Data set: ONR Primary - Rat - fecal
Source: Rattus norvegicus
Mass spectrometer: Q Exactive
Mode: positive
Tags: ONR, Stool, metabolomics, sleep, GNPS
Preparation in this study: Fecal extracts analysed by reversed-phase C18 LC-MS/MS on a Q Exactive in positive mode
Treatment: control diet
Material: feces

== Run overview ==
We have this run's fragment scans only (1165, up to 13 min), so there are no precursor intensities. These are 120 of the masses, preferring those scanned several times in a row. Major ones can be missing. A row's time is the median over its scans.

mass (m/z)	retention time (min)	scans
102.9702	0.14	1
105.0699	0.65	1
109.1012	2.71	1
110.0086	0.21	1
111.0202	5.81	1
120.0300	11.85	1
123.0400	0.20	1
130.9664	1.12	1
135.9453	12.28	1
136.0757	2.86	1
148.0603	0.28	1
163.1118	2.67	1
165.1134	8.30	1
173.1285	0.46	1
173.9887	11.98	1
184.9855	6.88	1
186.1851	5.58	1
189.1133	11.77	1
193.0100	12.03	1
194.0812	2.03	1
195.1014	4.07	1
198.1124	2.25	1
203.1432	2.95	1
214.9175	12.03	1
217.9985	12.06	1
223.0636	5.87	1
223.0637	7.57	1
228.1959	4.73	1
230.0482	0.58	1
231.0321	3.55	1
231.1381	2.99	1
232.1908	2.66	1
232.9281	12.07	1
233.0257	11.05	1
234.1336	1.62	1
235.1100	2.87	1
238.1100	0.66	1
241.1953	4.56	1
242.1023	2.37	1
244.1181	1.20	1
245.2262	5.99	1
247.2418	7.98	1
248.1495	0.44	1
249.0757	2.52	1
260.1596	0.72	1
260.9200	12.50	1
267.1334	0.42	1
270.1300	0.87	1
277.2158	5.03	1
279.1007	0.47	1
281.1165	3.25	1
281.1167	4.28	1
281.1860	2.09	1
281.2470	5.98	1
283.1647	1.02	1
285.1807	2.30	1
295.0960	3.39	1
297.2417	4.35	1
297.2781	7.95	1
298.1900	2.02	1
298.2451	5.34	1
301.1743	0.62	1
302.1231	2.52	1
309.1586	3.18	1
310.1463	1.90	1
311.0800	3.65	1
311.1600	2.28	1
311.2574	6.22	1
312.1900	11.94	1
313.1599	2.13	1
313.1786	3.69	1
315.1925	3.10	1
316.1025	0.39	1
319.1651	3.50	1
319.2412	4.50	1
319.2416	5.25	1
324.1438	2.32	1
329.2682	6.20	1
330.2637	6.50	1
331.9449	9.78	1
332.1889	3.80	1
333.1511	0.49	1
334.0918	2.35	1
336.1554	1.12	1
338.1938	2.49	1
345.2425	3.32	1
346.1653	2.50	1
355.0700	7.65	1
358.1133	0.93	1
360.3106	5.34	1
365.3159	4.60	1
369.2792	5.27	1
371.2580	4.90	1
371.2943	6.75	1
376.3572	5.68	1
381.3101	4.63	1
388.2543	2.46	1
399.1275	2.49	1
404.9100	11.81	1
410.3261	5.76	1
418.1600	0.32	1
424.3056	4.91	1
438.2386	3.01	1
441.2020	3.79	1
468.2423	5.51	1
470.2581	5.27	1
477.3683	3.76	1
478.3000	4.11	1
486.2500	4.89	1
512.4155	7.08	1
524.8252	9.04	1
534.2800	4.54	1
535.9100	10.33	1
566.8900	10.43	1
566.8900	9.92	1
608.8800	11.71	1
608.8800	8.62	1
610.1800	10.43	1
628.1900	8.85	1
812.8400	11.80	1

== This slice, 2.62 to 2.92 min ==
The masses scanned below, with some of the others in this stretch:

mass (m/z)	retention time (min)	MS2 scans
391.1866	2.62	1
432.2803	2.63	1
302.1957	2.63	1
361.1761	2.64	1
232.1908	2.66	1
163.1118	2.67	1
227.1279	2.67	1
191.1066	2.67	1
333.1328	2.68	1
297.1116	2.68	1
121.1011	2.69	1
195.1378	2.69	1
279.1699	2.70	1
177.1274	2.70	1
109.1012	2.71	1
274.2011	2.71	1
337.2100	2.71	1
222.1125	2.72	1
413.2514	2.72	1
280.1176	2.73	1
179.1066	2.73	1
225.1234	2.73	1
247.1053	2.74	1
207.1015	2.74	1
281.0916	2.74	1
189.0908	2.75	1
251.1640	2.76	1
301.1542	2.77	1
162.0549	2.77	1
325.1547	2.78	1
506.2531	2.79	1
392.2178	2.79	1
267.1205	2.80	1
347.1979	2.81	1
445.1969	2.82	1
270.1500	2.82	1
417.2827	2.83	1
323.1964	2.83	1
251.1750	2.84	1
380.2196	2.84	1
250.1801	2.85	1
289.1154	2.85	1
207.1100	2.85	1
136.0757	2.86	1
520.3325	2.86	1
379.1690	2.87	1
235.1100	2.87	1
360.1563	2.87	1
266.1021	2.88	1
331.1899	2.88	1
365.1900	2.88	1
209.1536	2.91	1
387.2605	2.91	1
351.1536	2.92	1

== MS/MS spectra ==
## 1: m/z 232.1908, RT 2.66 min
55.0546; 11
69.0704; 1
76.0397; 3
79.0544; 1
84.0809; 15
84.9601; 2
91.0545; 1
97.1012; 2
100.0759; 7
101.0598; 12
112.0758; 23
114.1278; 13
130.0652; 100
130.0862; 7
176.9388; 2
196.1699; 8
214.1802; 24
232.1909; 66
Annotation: Likely formula C12H25NO3 ([M+H]+, ion C12H26NO3+).

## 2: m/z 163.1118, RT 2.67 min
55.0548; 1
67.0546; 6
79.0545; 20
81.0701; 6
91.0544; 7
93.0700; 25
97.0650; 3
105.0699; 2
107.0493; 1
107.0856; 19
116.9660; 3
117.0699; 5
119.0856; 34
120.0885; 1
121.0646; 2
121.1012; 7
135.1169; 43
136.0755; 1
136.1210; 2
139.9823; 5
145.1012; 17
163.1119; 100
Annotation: Ion formula C11H15O+; adduct and structure open. Estimated probability 1.00.
Assigned peaks: 67.0546 C5H7+ loss of C6H8O; 79.0545 C6H7+ loss of C5H8O; 81.0701 C6H9+ loss of C5H6O; 91.0544 C7H7+ loss of C4H8O; 93.0700 C7H9+ loss of C4H6O; 97.0650 C6H9O+ loss of C5H6; 105.0699 C8H9+ loss of C3H6O; 107.0856 C8H11+ loss of C3H4O; 117.0699 C9H9+ loss of C2H6O; 119.0856 C9H11+ loss of C2H4O; 121.0646 C8H9O+ loss of C3H6; 121.1012 C9H13+ loss of C2H2O; 135.1169 C10H15+ loss of CO; 145.1012 C11H13+ loss of H2O; 163.1119 precursor

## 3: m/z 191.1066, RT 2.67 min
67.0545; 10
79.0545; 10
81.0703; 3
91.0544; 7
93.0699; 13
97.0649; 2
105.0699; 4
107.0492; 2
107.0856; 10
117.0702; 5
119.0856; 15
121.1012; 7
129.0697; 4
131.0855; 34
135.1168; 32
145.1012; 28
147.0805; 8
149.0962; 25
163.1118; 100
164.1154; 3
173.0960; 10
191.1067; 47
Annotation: Ion formula C12H15O2+; adduct and structure open. Estimated probability 1.00.
Assigned peaks: 67.0545 C5H7+; 79.0545 C6H7+; 91.0544 C7H7+; 93.0699 C7H9+ loss of C5H6O2; 107.0856 C8H11+ loss of C4H4O2; 117.0702 C9H9+ loss of C3H6O2; 119.0856 C9H11+ loss of C3H4O2; 121.1012 C9H13+ loss of C3H2O2; 131.0855 C10H11+ loss of C2H4O2; 135.1168 C10H15+ loss of C2O2; 145.1012 C11H13+ loss of CH2O2; 147.0805 C10H11O+ loss of C2H4O; 149.0962 C10H13O+ loss of C2H2O; 163.1118 C11H15O+ loss of CO; 173.0960 C12H13O+ loss of H2O; 191.1067 precursor

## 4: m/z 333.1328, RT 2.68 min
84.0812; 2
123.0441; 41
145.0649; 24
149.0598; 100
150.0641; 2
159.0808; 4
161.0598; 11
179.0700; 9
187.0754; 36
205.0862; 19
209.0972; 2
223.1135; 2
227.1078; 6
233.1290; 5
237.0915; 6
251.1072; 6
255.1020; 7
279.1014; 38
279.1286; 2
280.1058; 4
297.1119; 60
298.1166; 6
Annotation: Ion formula C18H21O6+; adduct and structure open. Estimated probability 1.00.
Assigned peaks: 123.0441 C7H7O2+; 145.0649 C10H9O+; 149.0598 C9H9O2+; 159.0808 C11H11O+; 161.0598 C10H9O2+; 179.0700 C10H11O3+; 187.0754 C12H11O2+; 205.0862 C12H13O3+; 227.1078 C15H15O2+; 237.0915 C16H13O2+; 251.1072 C17H15O2+; 255.1020 C16H15O3+ loss of C2H6O3; 279.1014 C18H15O3+ loss of 3 H2O; 297.1119 C18H17O4+ loss of 2 H2O

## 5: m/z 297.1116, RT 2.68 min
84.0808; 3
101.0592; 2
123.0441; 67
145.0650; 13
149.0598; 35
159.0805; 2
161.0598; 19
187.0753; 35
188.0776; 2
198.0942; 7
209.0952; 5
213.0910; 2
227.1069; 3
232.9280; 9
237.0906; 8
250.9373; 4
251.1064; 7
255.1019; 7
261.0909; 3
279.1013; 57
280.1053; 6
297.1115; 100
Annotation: Ion formula C18H17O4+; adduct and structure open. Estimated probability 1.00.
Assigned peaks: 123.0441 C7H7O2+; 145.0650 C10H9O+; 149.0598 C9H9O2+; 161.0598 C10H9O2+; 187.0753 C12H11O2+; 227.1069 C15H15O2+ loss of C3H2O2; 237.0906 C16H13O2+ loss of C2H4O2; 251.1064 C17H15O2+ loss of CH2O2; 255.1019 C16H15O3+ loss of C2H2O; 279.1013 C18H15O3+ loss of H2O; 297.1115 precursor

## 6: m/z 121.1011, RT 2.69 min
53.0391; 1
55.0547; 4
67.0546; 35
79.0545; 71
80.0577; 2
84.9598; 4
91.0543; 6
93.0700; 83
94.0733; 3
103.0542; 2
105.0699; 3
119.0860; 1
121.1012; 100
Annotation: Ion formula C9H13+; adduct and structure open. Estimated probability 1.00.
Assigned peaks: 55.0547 C4H7+ loss of C5H6; 67.0546 C5H7+ loss of C4H6; 79.0545 C6H7+ loss of C3H6; 91.0543 C7H7+ loss of C2H6; 93.0700 C7H9+ loss of C2H4; 121.1012 precursor

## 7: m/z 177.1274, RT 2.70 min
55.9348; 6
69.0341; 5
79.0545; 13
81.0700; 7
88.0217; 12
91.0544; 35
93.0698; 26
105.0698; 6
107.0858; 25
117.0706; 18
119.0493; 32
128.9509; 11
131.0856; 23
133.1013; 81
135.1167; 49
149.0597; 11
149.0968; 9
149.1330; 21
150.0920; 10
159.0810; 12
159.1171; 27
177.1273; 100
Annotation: Ion formula C12H17O+; adduct and structure open. Estimated probability 1.00.
Assigned peaks: 69.0341 C4H5O+; 79.0545 C6H7+ loss of C6H10O; 81.0700 C6H9+ loss of C6H8O; 91.0544 C7H7+ loss of C5H10O; 93.0698 C7H9+ loss of C5H8O; 105.0698 C8H9+ loss of C4H8O; 107.0858 C8H11+ loss of C4H6O; 117.0706 C9H9+ loss of C3H8O; 119.0493 C8H7O+ loss of C4H10; 131.0856 C10H11+ loss of C2H6O; 133.1013 C10H13+ loss of C2H4O; 135.1167 C10H15+ loss of C2H2O; 149.0968 C10H13O+ loss of C2H4; 149.1330 C11H17+ loss of CO; 159.1171 C12H15+ loss of H2O; 177.1273 precursor

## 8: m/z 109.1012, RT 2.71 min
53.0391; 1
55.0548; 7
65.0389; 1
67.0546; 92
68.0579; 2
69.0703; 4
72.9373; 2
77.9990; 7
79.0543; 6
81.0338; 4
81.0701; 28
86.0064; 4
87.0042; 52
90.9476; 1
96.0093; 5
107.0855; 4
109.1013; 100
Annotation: Ion formula C8H13+; adduct and structure open. Estimated probability 1.00.
Assigned peaks: 55.0548 C4H7+ loss of C4H6; 67.0546 C5H7+ loss of C3H6; 69.0703 C5H9+ loss of C3H4; 79.0543 C6H7+ loss of C2H6; 81.0701 C6H9+ loss of C2H4; 109.1013 precursor

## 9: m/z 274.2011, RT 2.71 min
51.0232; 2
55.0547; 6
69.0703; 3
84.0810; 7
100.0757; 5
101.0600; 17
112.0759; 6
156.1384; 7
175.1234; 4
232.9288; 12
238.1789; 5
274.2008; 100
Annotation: Likely formula C14H27NO4 ([M+H]+, ion C14H28NO4+). Estimated probability 0.98. Class: Fatty Acyls.
Assigned peaks: 51.0232 C4H3+; 55.0547 C4H7+; 69.0703 C5H9+; 84.0810 C5H10N+; 100.0757 C5H10NO+; 101.0600 C5H9O2+; 112.0759 C6H10NO+; 156.1384 C9H18NO+; 274.2008 precursor
Candidates for C14H27NO4 [M+H]+, with the chance of each: O=C(O)CCCCCCCCNCCCCC(=O)O (in silico) (0.13); not listed (0.87)

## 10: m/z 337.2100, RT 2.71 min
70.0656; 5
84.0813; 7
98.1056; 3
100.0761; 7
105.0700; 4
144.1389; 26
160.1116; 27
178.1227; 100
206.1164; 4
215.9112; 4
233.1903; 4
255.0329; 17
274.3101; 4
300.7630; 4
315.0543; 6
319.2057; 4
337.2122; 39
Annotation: Likely formula C18H28N2O4 ([M+H]+, ion C18H29N2O4+). Estimated probability 0.79.
Assigned peaks: 70.0656 C4H8N+; 84.0813 C5H10N+; 100.0761 C5H10NO+; 105.0700 C8H9+; 144.1389 C8H18NO+; 160.1116 C11H14N+; 178.1227 C11H16NO+; 337.2122 precursor

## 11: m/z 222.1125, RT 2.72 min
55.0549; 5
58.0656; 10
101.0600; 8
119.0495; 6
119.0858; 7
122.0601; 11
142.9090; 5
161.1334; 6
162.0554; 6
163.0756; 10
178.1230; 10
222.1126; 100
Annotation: Likely formula C12H15NO3 ([M+H]+, ion C12H16NO3+). Estimated probability 0.85.
Assigned peaks: 55.0549 C4H7+; 58.0656 C3H8N+; 101.0600 C5H9O2+; 119.0495 C8H7O+; 119.0858 C9H11+; 122.0601 C7H8NO+; 162.0554 C9H8NO2+ loss of C3H8O; 163.0756 C10H11O2+ loss of C2H5NO; 178.1230 C11H16NO+ loss of CO2; 222.1126 precursor

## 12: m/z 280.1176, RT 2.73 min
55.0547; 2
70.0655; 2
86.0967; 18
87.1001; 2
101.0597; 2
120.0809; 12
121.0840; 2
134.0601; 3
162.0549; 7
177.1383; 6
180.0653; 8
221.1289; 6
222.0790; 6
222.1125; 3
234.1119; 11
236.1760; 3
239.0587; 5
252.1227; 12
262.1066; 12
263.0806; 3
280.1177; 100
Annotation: Ion formula C14H18NO5+; adduct and structure open. Estimated probability 0.98.
Assigned peaks: 55.0547 C4H7+; 70.0655 C4H8N+; 86.0967 C5H12N+; 101.0597 C5H9O2+; 120.0809 C8H10N+; 134.0601 C8H8NO+; 162.0549 C9H8NO2+; 180.0653 C9H10NO3+; 222.1125 C12H16NO3+ loss of C2H2O2; 234.1119 C13H16NO3+ loss of CH2O2; 252.1227 C13H18NO4+ loss of CO; 262.1066 C14H16NO4+ loss of H2O; 280.1177 precursor

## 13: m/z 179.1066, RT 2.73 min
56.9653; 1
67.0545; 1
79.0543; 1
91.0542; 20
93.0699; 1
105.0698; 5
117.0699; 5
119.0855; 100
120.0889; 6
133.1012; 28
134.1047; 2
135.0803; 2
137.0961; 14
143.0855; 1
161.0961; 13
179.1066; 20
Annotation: Level 3: related to the [M+H-H2O]+ ion of 3-hydroxy-4,6-nonadienoic acid, CCC=CC=CC(O)CC(=O)O, with +C2H2 (+26.0157 Da). 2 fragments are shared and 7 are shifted. That gives C11H15O2+. Most simply C2H2 more (two carbons and a double bond), position undetermined. The formula is firmer than the structure.
Assigned peaks: 67.0545 C5H7+; 79.0543 C6H7+; 91.0542 C7H7+ loss of C4H8O2; 93.0699 C7H9+ loss of C4H6O2; 105.0698 C8H9+ loss of C3H6O2; 117.0699 C9H9+ loss of C2H6O2; 119.0855 C9H11+ loss of C2H4O2; 133.1012 C10H13+ loss of CH2O2; 135.0803 C9H11O+ loss of C2H4O; 137.0961 C9H13O+ loss of C2H2O; 143.0855 C11H11+ loss of 2 H2O; 161.0961 C11H13O+ loss of H2O; 179.1066 precursor

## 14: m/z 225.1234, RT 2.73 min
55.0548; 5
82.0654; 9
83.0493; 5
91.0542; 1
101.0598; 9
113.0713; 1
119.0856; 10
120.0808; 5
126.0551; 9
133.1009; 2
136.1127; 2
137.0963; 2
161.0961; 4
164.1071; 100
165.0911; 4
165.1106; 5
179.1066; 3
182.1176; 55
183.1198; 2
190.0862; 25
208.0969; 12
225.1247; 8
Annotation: Likely formula C11H16N2O3 ([M+H]+, ion C11H17N2O3+). Estimated probability 0.86.
Assigned peaks: 55.0548 C4H7+; 82.0654 C5H8N+; 83.0493 C5H7O+; 101.0598 C5H9O2+; 119.0856 C9H11+; 120.0808 C8H10N+; 126.0551 C6H8NO2+ loss of C5H9NO; 164.1071 C10H14NO+ loss of CH3NO2; 165.0911 C10H13O2+ loss of CH4N2O; 182.1176 C10H16NO2+ loss of HNCO; 190.0862 C11H12NO2+ loss of H2O + NH3; 208.0969 C11H14NO3+ loss of NH3; 225.1247 precursor

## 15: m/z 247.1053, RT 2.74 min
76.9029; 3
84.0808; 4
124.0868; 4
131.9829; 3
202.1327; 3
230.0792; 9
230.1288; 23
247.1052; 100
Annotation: Comes out with scan 14, and the two masses fit one molecule, C11H16N2O3, as [M+H]+ there and [M+Na]+ here. The ion is then C11H16N2NaO3+.

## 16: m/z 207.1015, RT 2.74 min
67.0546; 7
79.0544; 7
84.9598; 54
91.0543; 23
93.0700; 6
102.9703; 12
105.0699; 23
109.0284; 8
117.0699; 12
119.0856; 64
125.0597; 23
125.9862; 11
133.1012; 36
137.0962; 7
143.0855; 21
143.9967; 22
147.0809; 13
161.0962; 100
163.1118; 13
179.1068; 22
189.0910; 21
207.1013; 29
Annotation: Ion formula C12H15O3+; adduct and structure open. Estimated probability 1.00.
Assigned peaks: 67.0546 C5H7+; 79.0544 C6H7+; 91.0543 C7H7+; 93.0700 C7H9+; 105.0699 C8H9+; 109.0284 C6H5O2+ loss of C6H10O; 117.0699 C9H9+ loss of C3H6O3; 119.0856 C9H11+ loss of C3H4O3; 125.0597 C7H9O2+ loss of C5H6O; 133.1012 C10H13+ loss of C2H2O3; 137.0962 C9H13O+ loss of C3H2O2; 143.0855 C11H11+ loss of CH2O2 + H2O; 147.0809 C10H11O+ loss of C2H4O2; 161.0962 C11H13O+ loss of CH2O2; 163.1118 C11H15O+ loss of CO2; 179.1068 C11H15O2+ loss of CO; 189.0910 C12H13O2+ loss of H2O; 207.1013 precursor

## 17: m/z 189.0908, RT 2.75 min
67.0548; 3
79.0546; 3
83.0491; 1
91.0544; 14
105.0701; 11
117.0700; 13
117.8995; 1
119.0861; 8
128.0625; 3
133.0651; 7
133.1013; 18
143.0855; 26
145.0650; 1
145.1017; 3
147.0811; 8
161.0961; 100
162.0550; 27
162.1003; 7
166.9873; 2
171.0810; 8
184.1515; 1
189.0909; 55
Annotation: Ion formula C12H13O2+; adduct and structure open. Estimated probability 1.00.
Assigned peaks: 91.0544 C7H7+ loss of C5H6O2; 105.0701 C8H9+ loss of C4H4O2; 117.0700 C9H9+ loss of C3H4O2; 119.0861 C9H11+ loss of C3H2O2; 133.0651 C9H9O+ loss of C3H4O; 133.1013 C10H13+ loss of C2O2; 143.0855 C11H11+ loss of CH2O2; 147.0811 C10H11O+ loss of C2H2O; 161.0961 C11H13O+ loss of CO; 171.0810 C12H11O+ loss of H2O; 189.0909 precursor

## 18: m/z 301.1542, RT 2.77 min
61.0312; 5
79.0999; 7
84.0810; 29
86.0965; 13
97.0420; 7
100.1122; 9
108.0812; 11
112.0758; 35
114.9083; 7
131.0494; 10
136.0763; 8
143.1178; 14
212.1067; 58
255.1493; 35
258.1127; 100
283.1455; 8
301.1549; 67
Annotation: Ion formula C17H21N2O3+; adduct and structure open. Estimated probability 0.98.
Assigned peaks: 84.0810 C5H10N+; 86.0965 C5H12N+; 100.1122 C6H14N+; 108.0812 C7H10N+; 112.0758 C6H10NO+; 131.0494 C9H7O+; 136.0763 C8H10NO+; 143.1178 C7H15N2O+; 212.1067 C14H14NO+ loss of C3H7NO2; 255.1493 C16H19N2O+ loss of CH2O2; 258.1127 C15H16NO3+ loss of C2H5N; 283.1455 C17H19N2O2+ loss of H2O; 301.1549 precursor

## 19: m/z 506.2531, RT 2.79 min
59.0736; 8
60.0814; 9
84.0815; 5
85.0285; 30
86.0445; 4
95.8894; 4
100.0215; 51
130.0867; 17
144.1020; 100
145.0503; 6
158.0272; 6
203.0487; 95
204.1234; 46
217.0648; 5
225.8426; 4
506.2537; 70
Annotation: Small ions: 144.1020 C7H14NO2+, 130.0867 C6H12NO2+, 85.0285 C4H5O2+, 84.0815 C5H10N+, 60.0814 C3H10N+. Tentative formulas, best first: C22H40N3O8S+, score 0.36.

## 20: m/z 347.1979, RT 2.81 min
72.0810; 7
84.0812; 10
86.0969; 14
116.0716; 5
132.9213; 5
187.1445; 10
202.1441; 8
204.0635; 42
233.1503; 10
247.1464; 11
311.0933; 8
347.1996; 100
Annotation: Small ions: 86.0969 C5H12N+, 84.0812 C5H10N+, 72.0810 C4H10N+.

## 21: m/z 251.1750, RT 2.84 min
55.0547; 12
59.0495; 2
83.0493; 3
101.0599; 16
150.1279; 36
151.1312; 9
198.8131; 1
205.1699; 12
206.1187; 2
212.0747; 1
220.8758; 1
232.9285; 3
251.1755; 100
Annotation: Ion formula C14H23N2O2+; adduct and structure open. Estimated probability 0.99.
Assigned peaks: 55.0547 C4H7+; 59.0495 C3H7O+; 83.0493 C5H7O+; 101.0599 C5H9O2+; 150.1279 C10H16N+; 205.1699 C13H21N2+ loss of CH2O2; 206.1187 C12H16NO2+ loss of C2H7N; 251.1755 precursor

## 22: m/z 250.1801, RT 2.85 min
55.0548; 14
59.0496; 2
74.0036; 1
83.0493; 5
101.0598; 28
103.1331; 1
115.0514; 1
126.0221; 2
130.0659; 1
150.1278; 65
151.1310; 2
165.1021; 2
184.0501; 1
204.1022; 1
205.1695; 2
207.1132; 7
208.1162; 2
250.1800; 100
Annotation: Ion formula C15H24NO2+; adduct and structure open. Estimated probability 1.00.
Assigned peaks: 55.0548 C4H7+; 83.0493 C5H7O+; 101.0598 C5H9O2+; 150.1278 C10H16N+; 250.1800 precursor

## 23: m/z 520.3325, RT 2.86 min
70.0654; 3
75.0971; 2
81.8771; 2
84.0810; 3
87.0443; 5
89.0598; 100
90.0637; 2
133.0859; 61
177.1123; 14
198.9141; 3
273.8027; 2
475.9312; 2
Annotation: [M+NH4]+ of undecaethylene glycol (C22H46O12); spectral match. O(CCOCCO)CCOCCOCCOCCOCCOCCOCCOCCOCCO.
Assigned peaks: 87.0443 C4H7O2+; 89.0598 C4H9O2+ (piece *CCOCCO); 133.0859 C6H13O3+ (piece *CCOCCOCCO); 177.1123 C8H17O4+ (piece *CCOCCOCCOCCO)

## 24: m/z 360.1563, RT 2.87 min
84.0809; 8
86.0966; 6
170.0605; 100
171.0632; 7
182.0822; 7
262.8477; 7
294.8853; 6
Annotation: Small ions: 86.0966 C5H12N+, 84.0809 C5H10N+. Tentative formulas, best first: C16H27NO6P+, score 0.11.

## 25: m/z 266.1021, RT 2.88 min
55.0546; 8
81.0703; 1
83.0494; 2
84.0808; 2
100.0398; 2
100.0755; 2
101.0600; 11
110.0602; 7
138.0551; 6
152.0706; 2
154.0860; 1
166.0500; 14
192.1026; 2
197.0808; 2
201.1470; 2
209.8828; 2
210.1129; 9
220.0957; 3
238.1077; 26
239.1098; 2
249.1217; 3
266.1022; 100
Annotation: Ion formula C13H16NO5+; adduct and structure open. Estimated probability 0.92.
Assigned peaks: 55.0546 C4H7+; 81.0703 C6H9+; 83.0494 C5H7O+; 84.0808 C5H10N+; 100.0398 C4H6NO2+; 100.0755 C5H10NO+; 101.0600 C5H9O2+; 110.0602 C6H8NO+; 138.0551 C7H8NO2+; 152.0706 C8H10NO2+; 154.0860 C8H12NO2+; 166.0500 C8H8NO3+; 192.1026 C11H14NO2+ loss of C2H2O3; 197.0808 C10H13O4+ loss of C3H3NO; 210.1129 C11H16NO3+ loss of C2O2; 238.1077 C12H16NO4+ loss of CO; 266.1022 precursor

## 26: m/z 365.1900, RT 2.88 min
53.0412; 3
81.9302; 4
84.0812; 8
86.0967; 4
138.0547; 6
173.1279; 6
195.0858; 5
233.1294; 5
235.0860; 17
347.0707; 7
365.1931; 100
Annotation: Small ions: 86.0967 C5H12N+, 84.0812 C5H10N+.

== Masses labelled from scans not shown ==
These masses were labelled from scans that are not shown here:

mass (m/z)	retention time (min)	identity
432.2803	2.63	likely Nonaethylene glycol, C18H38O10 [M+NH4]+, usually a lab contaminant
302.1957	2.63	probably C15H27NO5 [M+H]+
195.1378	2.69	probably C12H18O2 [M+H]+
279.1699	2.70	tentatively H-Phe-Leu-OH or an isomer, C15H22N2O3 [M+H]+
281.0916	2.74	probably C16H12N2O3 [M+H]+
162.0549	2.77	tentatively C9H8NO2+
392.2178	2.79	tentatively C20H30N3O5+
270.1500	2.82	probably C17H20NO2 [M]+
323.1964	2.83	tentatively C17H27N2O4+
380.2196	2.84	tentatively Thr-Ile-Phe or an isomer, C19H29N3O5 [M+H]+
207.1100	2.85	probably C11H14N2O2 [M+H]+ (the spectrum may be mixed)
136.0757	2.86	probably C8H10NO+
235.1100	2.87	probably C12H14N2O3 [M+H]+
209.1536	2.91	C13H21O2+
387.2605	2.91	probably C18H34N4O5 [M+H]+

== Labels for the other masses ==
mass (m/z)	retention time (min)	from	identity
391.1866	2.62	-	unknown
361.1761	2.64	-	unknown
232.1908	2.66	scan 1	probably C12H25NO3 [M+H]+
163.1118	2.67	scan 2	C11H15O+
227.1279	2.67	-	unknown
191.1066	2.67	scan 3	C12H15O2+
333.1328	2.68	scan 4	C18H21O6+
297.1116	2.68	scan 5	C18H17O4+
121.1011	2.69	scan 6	C9H13+
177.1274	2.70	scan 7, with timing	probably [M+H-H2O]+ of the molecule that gives 195.1378 (C12H18O2)
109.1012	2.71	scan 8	C8H13+
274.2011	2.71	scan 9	probably C14H27NO4 [M+H]+
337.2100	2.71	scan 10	probably C18H28N2O4 [M+H]+
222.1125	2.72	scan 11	probably C12H15NO3 [M+H]+
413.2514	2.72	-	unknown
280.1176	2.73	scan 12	C14H18NO5+
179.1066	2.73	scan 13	C11H15O2+
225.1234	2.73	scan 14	probably C11H16N2O3 [M+H]+
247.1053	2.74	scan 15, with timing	probably [M+Na]+ of the molecule that gives 225.1234 (C11H16N2O3)
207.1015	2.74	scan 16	C12H15O3+
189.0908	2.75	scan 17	C12H13O2+
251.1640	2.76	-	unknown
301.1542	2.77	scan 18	C17H21N2O3+
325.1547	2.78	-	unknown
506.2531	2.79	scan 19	unknown
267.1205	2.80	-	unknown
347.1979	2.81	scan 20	unknown
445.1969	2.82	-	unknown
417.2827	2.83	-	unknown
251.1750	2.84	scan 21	C14H23N2O2+
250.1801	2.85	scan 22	C15H24NO2+
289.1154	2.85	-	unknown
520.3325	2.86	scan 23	putatively undecaethylene glycol, C22H46O12 [M+NH4]+, usually a lab contaminant
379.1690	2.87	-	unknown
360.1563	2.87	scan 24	unknown
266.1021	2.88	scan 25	C13H16NO5+
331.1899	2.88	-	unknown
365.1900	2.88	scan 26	unknown
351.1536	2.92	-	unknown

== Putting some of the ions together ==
- At 2.69 min, 2 masses probably come from one molecule, C12H18O2: 195.1378 [M+H]+ and 177.1274 [M+H-H2O]+.
- At 2.73 min, 2 masses probably come from one molecule, C11H16N2O3: 225.1234 [M+H]+ and 247.1053 [M+Na]+.